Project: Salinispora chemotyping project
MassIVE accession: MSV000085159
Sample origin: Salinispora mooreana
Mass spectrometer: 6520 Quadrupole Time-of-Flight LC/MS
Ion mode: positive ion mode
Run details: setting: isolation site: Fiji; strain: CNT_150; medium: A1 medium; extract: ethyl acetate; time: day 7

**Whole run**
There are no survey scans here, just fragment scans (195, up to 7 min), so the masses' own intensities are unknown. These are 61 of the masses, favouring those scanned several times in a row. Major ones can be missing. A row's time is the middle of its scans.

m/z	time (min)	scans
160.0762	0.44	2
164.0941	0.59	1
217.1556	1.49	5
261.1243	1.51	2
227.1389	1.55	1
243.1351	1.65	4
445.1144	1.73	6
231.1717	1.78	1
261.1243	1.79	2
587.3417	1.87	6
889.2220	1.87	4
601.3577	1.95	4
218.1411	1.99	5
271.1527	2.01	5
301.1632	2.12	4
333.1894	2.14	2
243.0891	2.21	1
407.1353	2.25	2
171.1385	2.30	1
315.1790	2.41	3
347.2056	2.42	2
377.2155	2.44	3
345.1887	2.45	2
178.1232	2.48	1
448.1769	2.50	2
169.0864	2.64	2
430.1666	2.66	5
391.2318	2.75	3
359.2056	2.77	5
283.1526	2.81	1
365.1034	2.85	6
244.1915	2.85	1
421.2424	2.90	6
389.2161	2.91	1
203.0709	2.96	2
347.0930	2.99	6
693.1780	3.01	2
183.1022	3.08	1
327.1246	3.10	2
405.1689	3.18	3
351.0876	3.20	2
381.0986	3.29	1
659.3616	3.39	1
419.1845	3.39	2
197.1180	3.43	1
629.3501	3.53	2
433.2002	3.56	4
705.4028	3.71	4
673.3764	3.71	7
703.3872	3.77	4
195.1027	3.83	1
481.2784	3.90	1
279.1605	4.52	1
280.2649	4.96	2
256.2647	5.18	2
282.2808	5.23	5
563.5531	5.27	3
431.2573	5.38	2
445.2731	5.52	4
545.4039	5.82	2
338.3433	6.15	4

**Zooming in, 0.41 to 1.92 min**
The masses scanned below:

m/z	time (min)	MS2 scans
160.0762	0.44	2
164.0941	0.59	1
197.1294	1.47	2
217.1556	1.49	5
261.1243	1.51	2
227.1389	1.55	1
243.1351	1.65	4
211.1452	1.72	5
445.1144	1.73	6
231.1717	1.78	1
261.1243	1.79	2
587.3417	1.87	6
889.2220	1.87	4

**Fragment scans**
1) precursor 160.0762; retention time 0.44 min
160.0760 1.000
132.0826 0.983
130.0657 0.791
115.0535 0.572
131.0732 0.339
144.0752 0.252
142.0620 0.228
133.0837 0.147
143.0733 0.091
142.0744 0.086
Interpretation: Ion formula C10H10NO+; adduct and structure open. Likely class: Quinolines and derivatives. A better scan would help confirm this.
Annotated peaks: 160.0760: C10H10NO+ (precursor) | 131.0732: C9H9N+• | 130.0657: C9H8N+ | 115.0535: C9H7+

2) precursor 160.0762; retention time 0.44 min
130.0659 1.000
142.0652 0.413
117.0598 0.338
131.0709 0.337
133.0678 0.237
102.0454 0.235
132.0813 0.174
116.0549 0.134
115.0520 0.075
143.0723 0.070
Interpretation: [M+H]+ of C10H9NO; best candidate, uncertain: quinolin-4-ylmethanol, OCc1ccnc2ccccc12. Likely class: Quinolines and derivatives. A better scan would help confirm this.
Structure candidates for C10H9NO [M+H]+, most likely first: quinolin-4-ylmethanol, OCc1ccnc2ccccc12, p=0.55 | none of these, p=0.45
Annotated peaks: 142.0652: C10H8N+ | 132.0813: C9H10N+ | 130.0659: C9H8N+ | 102.0454: C8H6+•

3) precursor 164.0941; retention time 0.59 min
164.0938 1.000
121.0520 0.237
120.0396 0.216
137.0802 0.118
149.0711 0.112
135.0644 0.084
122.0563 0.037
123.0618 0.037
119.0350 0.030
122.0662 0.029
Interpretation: Best ion formula, uncertain: C7H10N5+. A better scan would help confirm this.

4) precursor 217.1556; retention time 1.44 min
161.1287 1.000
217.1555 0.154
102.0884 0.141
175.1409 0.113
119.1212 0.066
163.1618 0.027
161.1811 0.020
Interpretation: Formula candidates: C10H21N2O3+ 0.29.

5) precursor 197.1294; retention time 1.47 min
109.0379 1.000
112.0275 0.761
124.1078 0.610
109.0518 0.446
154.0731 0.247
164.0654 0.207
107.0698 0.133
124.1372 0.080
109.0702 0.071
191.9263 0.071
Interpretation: Best ion formula, uncertain: C10H17N2O2+. Much of the strong signal is not assigned to this ion.

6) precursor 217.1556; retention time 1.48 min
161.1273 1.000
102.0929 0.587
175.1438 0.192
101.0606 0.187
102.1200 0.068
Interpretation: Best ion formula, uncertain: C10H21N2O3+.
Structure candidates for C10H20N2O3 [M+H]+, most likely first: CCC(=O)N(O)CCCCCNC(C)=O (in silico), p=0.11 | none of these, p=0.89
Annotated peaks: 175.1438: C8H19N2O2+ | 161.1273: C7H17N2O2+ | 101.0606: C5H9O2+

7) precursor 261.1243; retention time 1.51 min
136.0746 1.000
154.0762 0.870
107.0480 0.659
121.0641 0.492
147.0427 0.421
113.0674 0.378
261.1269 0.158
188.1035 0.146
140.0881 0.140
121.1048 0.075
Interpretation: [M+H]+ of C14H16N2O3; probably cyclo(tyrosyl-prolyl), O=C1NC(Cc2ccc(O)cc2)C(=O)N2CCCC12 or a near isomer. Likely class: Carboxylic acids and derivatives.
Structure candidates for C14H16N2O3 [M+H]+, most likely first: cyclo(tyrosyl-prolyl), O=C1NC(Cc2ccc(O)cc2)C(=O)N2CCCC12, p=0.39 | O=C1NC(Cc2cccc(O)c2)C(=O)N2CCCC12 (in silico), p=0.03 | none of these, p=0.58
Annotated peaks: 154.0762: C12H10+• | 147.0427: C9H7O2+ | 136.0746: C8H10NO+ | 121.0641: C8H9O+ | 107.0480: C7H7O+

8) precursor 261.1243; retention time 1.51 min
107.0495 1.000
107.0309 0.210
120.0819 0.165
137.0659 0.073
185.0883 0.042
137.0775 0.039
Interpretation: Tentatively cyclo(tyrosyl-prolyl), O=C1NC(Cc2ccc(O)cc2)C(=O)N2CCCC12 or a related isomer (C14H16N2O3, [M+H]+).
Annotated peaks: 107.0495: C7H7O+

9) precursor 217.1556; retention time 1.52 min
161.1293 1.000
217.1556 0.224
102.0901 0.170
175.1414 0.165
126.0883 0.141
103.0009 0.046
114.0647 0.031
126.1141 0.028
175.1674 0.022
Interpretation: Formula candidates: C10H21N2O3+ 0.27.

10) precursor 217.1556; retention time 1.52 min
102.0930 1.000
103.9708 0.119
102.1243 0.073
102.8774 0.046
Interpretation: Best ion formula, uncertain: C10H21N2O3+. Much of the strong signal is not assigned to this ion.

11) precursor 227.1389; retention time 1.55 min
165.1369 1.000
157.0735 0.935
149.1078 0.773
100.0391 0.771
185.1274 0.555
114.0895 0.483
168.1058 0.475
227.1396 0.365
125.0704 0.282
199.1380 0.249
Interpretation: Ion formula C11H19N2O3+; adduct and structure open. Likely class: Carboxylic acids and derivatives. A better scan would help confirm this.
Annotated peaks: 227.1396: C11H19N2O3+ (precursor) | 185.1274: C9H17N2O2+ | 149.1078: C9H13N2+ | 125.0704: C6H9N2O+ | 100.0391: C4H6NO2+

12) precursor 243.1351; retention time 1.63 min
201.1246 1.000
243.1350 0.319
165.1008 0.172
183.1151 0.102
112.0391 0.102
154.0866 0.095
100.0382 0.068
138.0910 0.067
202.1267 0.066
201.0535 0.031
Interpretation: Best ion formula, uncertain: C11H19N2O4+. A better scan would help confirm this.

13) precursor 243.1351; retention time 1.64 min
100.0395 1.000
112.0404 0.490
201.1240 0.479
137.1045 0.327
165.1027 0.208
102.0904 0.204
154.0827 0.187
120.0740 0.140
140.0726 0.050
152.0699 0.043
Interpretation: [M+H]+ of C11H18N2O4; best candidate, uncertain: UNII-73HDP58ZFK, CC(=O)N(O)CCCCCN1C(=O)CCC1=O. A better scan would help confirm this.
Structure candidates for C11H18N2O4 [M+H]+, most likely first: UNII-73HDP58ZFK, CC(=O)N(O)CCCCCN1C(=O)CCC1=O, p=0.62 | none of these, p=0.38
Annotated peaks: 201.1240: C9H17N2O3+ | 165.1027: C9H13N2O+ | 152.0699: C8H10NO2+ | 102.0904: C5H12NO+ | 100.0395: C4H6NO2+

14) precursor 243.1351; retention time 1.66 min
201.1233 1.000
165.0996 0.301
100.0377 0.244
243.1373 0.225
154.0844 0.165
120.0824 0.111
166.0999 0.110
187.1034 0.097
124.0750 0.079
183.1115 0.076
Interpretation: C11H19N2O4+; most likely C11H18N2O4 as [M+H]+. No structure assigned. A better scan would help confirm this.
Annotated peaks: 201.1233: C9H17N2O3+ | 183.1115: C9H15N2O2+ | 124.0750: C7H10NO+

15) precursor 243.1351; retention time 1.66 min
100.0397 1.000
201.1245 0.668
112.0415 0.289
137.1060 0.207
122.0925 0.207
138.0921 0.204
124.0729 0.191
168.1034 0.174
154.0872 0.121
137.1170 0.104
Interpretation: [M+H]+ of C11H18N2O4; best candidate, uncertain: UNII-73HDP58ZFK, CC(=O)N(O)CCCCCN1C(=O)CCC1=O. A better scan would help confirm this.
Structure candidates for C11H18N2O4 [M+H]+, most likely first: UNII-73HDP58ZFK, CC(=O)N(O)CCCCCN1C(=O)CCC1=O, p=0.62 | none of these, p=0.38
Annotated peaks: 201.1245: C9H17N2O3+ | 138.0921: C8H12NO+ | 137.1060: C8H13N2+ | 100.0397: C4H6NO2+

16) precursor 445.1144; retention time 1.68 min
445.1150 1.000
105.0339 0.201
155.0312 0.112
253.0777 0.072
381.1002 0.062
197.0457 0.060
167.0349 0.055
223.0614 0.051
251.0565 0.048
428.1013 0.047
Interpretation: Best ion formula, uncertain: C22H21O10+.

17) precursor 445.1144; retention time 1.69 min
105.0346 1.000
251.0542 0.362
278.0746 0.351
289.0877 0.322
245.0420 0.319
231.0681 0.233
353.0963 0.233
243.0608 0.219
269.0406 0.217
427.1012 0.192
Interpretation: Best ion formula, uncertain: C22H21O10+. A better scan would help confirm this.

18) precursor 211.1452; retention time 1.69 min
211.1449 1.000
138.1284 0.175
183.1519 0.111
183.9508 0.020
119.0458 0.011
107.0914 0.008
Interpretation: C11H19N2O2+; most likely C11H18N2O2 as [M+H]+. No structure assigned. Likely class: Carboxylic acids and derivatives.
Structure candidates for C11H18N2O2 [M+H]+, most likely first: Cyclo(proline-leucine), CC(C)CC1NC(=O)C2CCCN2C1=O, p=0.40 | CC(C)C1N=C(O)C2(C)CCCN2C1=O, p=0.04 | none of these, p=0.56
Annotated peaks: 211.1449: C11H19N2O2+ (precursor) | 138.1284: C9H16N+

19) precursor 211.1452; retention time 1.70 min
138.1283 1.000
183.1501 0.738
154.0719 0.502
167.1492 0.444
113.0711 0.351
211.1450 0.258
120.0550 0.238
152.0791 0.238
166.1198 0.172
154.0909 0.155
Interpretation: C11H19N2O2+; most likely C11H18N2O2 as [M+H]+. No structure assigned. Likely class: Carboxylic acids and derivatives.
Structure candidates for C11H18N2O2 [M+H]+, most likely first: Cyclo(proline-leucine), CC(C)CC1NC(=O)C2CCCN2C1=O, p=0.39 | CCCC1NC(=O)C2CC(C)CN2C1=O, p=0.05 | none of these, p=0.56
Annotated peaks: 211.1450: C11H19N2O2+ (precursor) | 183.1501: C10H19N2O+ | 138.1283: C9H16N+ | 113.0711: C5H9N2O+

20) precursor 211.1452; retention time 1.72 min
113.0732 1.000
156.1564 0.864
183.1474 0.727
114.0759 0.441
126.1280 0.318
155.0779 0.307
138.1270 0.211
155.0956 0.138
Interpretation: Low-mass fragments fit 138.1270 C9H16N+, 126.1280 C8H16N+.

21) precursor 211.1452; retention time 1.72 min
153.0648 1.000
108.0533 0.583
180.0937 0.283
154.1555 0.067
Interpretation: C11H19N2O2+; most likely C11H18N2O2 as [M+H]+. No structure assigned.
Annotated peaks: 153.0648: C7H9N2O2+

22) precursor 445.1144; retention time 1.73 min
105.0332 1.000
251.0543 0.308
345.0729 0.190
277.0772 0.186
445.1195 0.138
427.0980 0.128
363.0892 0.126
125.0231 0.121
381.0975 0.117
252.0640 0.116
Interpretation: Tentatively Enterocin, COc1cc(C2C3(O)C(O)C4CC2(O)C(O)(C(=O)O4)C3C(=O)c2ccccc2)oc(=O)c1 or a related isomer (C22H20O10, [M+H]+).
Structure candidates for C22H20O10 [M+H]+, most likely first: Enterocin, COc1cc(C2C3(O)C(O)C4CC2(O)C(O)(C(=O)O4)C3C(=O)c2ccccc2)oc(=O)c1, p=0.43 | COc1cc(CC(=O)C(O)C2CC(=O)C(O)(CC(=O)c3ccccc3)C(=O)O2)oc(=O)c1, p=0.03 | none of these, p=0.54
Annotated peaks: 381.0975: C21H17O7+ | 345.0729: C21H13O5+ | 252.0640: C12H12O6+• | 251.0543: C12H11O6+ | 125.0231: C6H5O3+ | 105.0332: C7H5O+

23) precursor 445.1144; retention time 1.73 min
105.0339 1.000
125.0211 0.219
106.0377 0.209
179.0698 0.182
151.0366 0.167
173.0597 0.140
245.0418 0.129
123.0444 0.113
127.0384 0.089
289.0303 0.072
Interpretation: C22H21O10+; most likely C22H20O10 as [M+H]+. No structure assigned.
Structure candidates for C22H20O10 [M+H]+, most likely first: Enterocin, COc1cc(C2C3(O)C(O)C4CC2(O)C(O)(C(=O)O4)C3C(=O)c2ccccc2)oc(=O)c1, p=0.43 | none of these, p=0.57
Annotated peaks: 179.0698: C10H11O3+ | 173.0597: C11H9O2+ | 127.0384: C6H7O3+ | 123.0444: C7H7O2+ | 105.0339: C7H5O+

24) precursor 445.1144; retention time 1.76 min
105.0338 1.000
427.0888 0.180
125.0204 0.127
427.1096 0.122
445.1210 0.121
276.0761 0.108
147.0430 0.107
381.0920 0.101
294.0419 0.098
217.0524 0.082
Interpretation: Tentatively Enterocin, COc1cc(C2C3(O)C(O)C4CC2(O)C(O)(C(=O)O4)C3C(=O)c2ccccc2)oc(=O)c1 or a related isomer (C22H20O10, [M+H]+).
Structure candidates for C22H20O10 [M+H]+, most likely first: Enterocin, COc1cc(C2C3(O)C(O)C4CC2(O)C(O)(C(=O)O4)C3C(=O)c2ccccc2)oc(=O)c1, p=0.43 | none of these, p=0.57
Annotated peaks: 276.0761: C18H12O3+• | 147.0430: C9H7O2+ | 105.0338: C7H5O+

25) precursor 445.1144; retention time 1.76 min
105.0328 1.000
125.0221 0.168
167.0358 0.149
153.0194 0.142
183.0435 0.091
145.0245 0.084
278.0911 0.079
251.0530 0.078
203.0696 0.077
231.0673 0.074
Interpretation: Tentatively Enterocin, COc1cc(C2C3(O)C(O)C4CC2(O)C(O)(C(=O)O4)C3C(=O)c2ccccc2)oc(=O)c1 or a related isomer (C22H20O10, [M+H]+).
Structure candidates for C22H20O10 [M+H]+, most likely first: Enterocin, COc1cc(C2C3(O)C(O)C4CC2(O)C(O)(C(=O)O4)C3C(=O)c2ccccc2)oc(=O)c1, p=0.43 | none of these, p=0.57
Annotated peaks: 251.0530: C12H11O6+ | 203.0696: C12H11O3+ | 183.0435: C12H7O2+ | 125.0221: C6H5O3+ | 105.0328: C7H5O+

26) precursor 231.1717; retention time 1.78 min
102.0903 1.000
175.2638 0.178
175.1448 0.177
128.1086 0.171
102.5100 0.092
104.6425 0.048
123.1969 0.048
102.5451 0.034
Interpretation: Best ion formula, uncertain: C11H23N2O3+.
Annotated peaks: 175.1448: C8H19N2O2+ | 102.0903: C5H12NO+

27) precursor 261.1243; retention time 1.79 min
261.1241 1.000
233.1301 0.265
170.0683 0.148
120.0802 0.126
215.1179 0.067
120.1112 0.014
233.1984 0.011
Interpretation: C14H17N2O3+; most likely C14H16N2O3 as [M+H]+. No structure assigned.
Structure candidates for C14H16N2O3 [M+H]+, most likely first: cyclo(-L-Phe-D-6-Hyp), O=C1C(Cc2ccccc2)N=C(O)C2(O)CCCN12, p=0.49 | cyclo(Phe-4-Hyp), O=C1C(Cc2ccccc2)N=C(O)C2CC(O)CN12, p=0.18 | none of these, p=0.33
Annotated peaks: 261.1241: C14H17N2O3+ (precursor) | 215.1179: C13H15N2O+ | 170.0683: C7H10N2O3+• | 120.0802: C8H10N+

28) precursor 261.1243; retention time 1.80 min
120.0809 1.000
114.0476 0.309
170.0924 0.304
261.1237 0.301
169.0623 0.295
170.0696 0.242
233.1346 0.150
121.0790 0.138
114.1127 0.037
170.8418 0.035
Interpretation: C14H17N2O3+; most likely C14H16N2O3 as [M+H]+. No structure assigned.
Structure candidates for C14H16N2O3 [M+H]+, most likely first: cyclo(Phe-4-Hyp), O=C1C(Cc2ccccc2)N=C(O)C2CC(O)CN12, p=0.11 | cyclo(-L-Phe-D-6-Hyp), O=C1C(Cc2ccccc2)N=C(O)C2(O)CCCN12, p=0.05 | none of these, p=0.84
Annotated peaks: 261.1237: C14H17N2O3+ (precursor) | 170.0696: C7H10N2O3+• | 120.0809: C8H10N+

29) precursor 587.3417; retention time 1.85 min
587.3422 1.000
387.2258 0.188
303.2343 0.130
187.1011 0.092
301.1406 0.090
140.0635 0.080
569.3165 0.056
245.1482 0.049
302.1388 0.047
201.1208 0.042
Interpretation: Likely desmethylenylnocardamine, O=C1CCC(=O)N(O)CCCCCNC(=O)CCC(=O)N(O)CCCCNC(=O)CCC(=O)N(O)CCCCCN1 (C26H46N6O9, [M+H]+).
Structure candidates for C26H46N6O9 [M+H]+, most likely first: desmethylenylnocardamine, O=C1CCC(=O)N(O)CCCCCNC(=O)CCC(=O)N(O)CCCCNC(=O)CCC(=O)N(O)CCCCCN1, p=0.77 | none of these, p=0.23
Annotated peaks: 587.3422: C26H47N6O9+ (precursor) | 387.2258: C17H31N4O6+ | 245.1482: C11H21N2O4+

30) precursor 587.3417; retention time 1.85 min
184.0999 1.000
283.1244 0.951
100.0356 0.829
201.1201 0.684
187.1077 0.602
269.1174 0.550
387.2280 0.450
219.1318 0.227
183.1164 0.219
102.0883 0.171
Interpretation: C26H46N6O9, seen as [M+H]+; assigned to desmethylenylnocardamine, O=C1CCC(=O)N(O)CCCCCNC(=O)CCC(=O)N(O)CCCCNC(=O)CCC(=O)N(O)CCCCCN1. Likely class: Macrolactams.
Structure candidates for C26H46N6O9 [M+H]+, most likely first: desmethylenylnocardamine, O=C1CCC(=O)N(O)CCCCCNC(=O)CCC(=O)N(O)CCCCNC(=O)CCC(=O)N(O)CCCCCN1, p=0.95 | none of these, p=0.05
Annotated peaks: 269.1174: C17H17O3+ | 187.1077: C8H15N2O3+ | 184.0999: C12H12N2+• | 183.1164: C14H15+

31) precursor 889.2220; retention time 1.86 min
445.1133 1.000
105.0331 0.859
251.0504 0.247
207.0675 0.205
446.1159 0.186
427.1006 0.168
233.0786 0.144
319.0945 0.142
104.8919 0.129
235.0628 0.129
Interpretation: Best ion formula, uncertain: C44H41O20+.
Annotated peaks: 445.1133: C22H21O10+ | 427.1006: C22H19O9+ | 319.0945: C20H15O4+ | 105.0331: C7H5O+

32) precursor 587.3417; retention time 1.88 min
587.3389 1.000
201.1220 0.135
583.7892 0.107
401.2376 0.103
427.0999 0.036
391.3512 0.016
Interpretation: C26H46N6O9, seen as [M+H]+; assigned to desmethylenylnocardamine, O=C1CCC(=O)N(O)CCCCCNC(=O)CCC(=O)N(O)CCCCNC(=O)CCC(=O)N(O)CCCCCN1.
Structure candidates for C26H46N6O9 [M+H]+, most likely first: desmethylenylnocardamine, O=C1CCC(=O)N(O)CCCCCNC(=O)CCC(=O)N(O)CCCCNC(=O)CCC(=O)N(O)CCCCCN1, p=0.90 | none of these, p=0.10
Annotated peaks: 587.3389: C26H47N6O9+ (precursor) | 201.1220: C9H17N2O3+

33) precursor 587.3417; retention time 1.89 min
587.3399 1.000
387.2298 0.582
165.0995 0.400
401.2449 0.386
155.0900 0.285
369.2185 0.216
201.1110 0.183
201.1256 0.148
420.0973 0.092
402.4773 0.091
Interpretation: Likely desmethylenylnocardamine, O=C1CCC(=O)N(O)CCCCCNC(=O)CCC(=O)N(O)CCCCNC(=O)CCC(=O)N(O)CCCCCN1 (C26H46N6O9, [M+H]+).
Structure candidates for C26H46N6O9 [M+H]+, most likely first: desmethylenylnocardamine, O=C1CCC(=O)N(O)CCCCCNC(=O)CCC(=O)N(O)CCCCNC(=O)CCC(=O)N(O)CCCCCN1, p=0.77 | none of these, p=0.23
Annotated peaks: 587.3399: C26H47N6O9+ (precursor) | 401.2449: C23H33N2O4+ | 201.1110: C10H17O4+

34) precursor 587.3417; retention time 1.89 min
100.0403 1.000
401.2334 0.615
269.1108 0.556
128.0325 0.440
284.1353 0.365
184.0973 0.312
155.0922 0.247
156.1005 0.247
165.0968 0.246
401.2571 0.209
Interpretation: Likely desmethylenylnocardamine, O=C1CCC(=O)N(O)CCCCCNC(=O)CCC(=O)N(O)CCCCNC(=O)CCC(=O)N(O)CCCCCN1 (C26H46N6O9, [M+H]+).
Structure candidates for C26H46N6O9 [M+H]+, most likely first: desmethylenylnocardamine, O=C1CCC(=O)N(O)CCCCCNC(=O)CCC(=O)N(O)CCCCNC(=O)CCC(=O)N(O)CCCCCN1, p=0.78 | none of these, p=0.22
Annotated peaks: 401.2571: C15H37N4O8+ | 184.0973: C9H14NO3+ | 165.0968: C4H13N4O3+ | 155.0922: C6H11N4O+ | 100.0403: C4H6NO2+

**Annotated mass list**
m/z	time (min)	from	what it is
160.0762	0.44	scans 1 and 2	tentatively quinolin-4-ylmethanol, C10H9NO [M+H]+
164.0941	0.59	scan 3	tentatively C7H10N5+
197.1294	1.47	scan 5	tentatively C10H17N2O2+ (the spectrum may be mixed)
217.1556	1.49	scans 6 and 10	tentatively C10H21N2O3+
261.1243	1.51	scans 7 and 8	likely cyclo(tyrosyl-prolyl) or an isomer, C14H16N2O3 [M+H]+
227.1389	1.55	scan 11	probably C11H19N2O3+
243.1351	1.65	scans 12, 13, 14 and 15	tentatively UNII-73HDP58ZFK, C11H18N2O4 [M+H]+
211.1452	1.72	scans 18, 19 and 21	probably C11H18N2O2 [M+H]+
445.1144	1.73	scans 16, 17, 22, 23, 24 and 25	tentatively Enterocin or an isomer, C22H20O10 [M+H]+
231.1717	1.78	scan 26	tentatively C11H23N2O3+
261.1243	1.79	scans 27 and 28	probably C14H16N2O3 [M+H]+
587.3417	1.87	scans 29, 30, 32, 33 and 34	likely desmethylenylnocardamine, C26H46N6O9 [M+H]+
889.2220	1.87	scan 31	tentatively C44H41O20+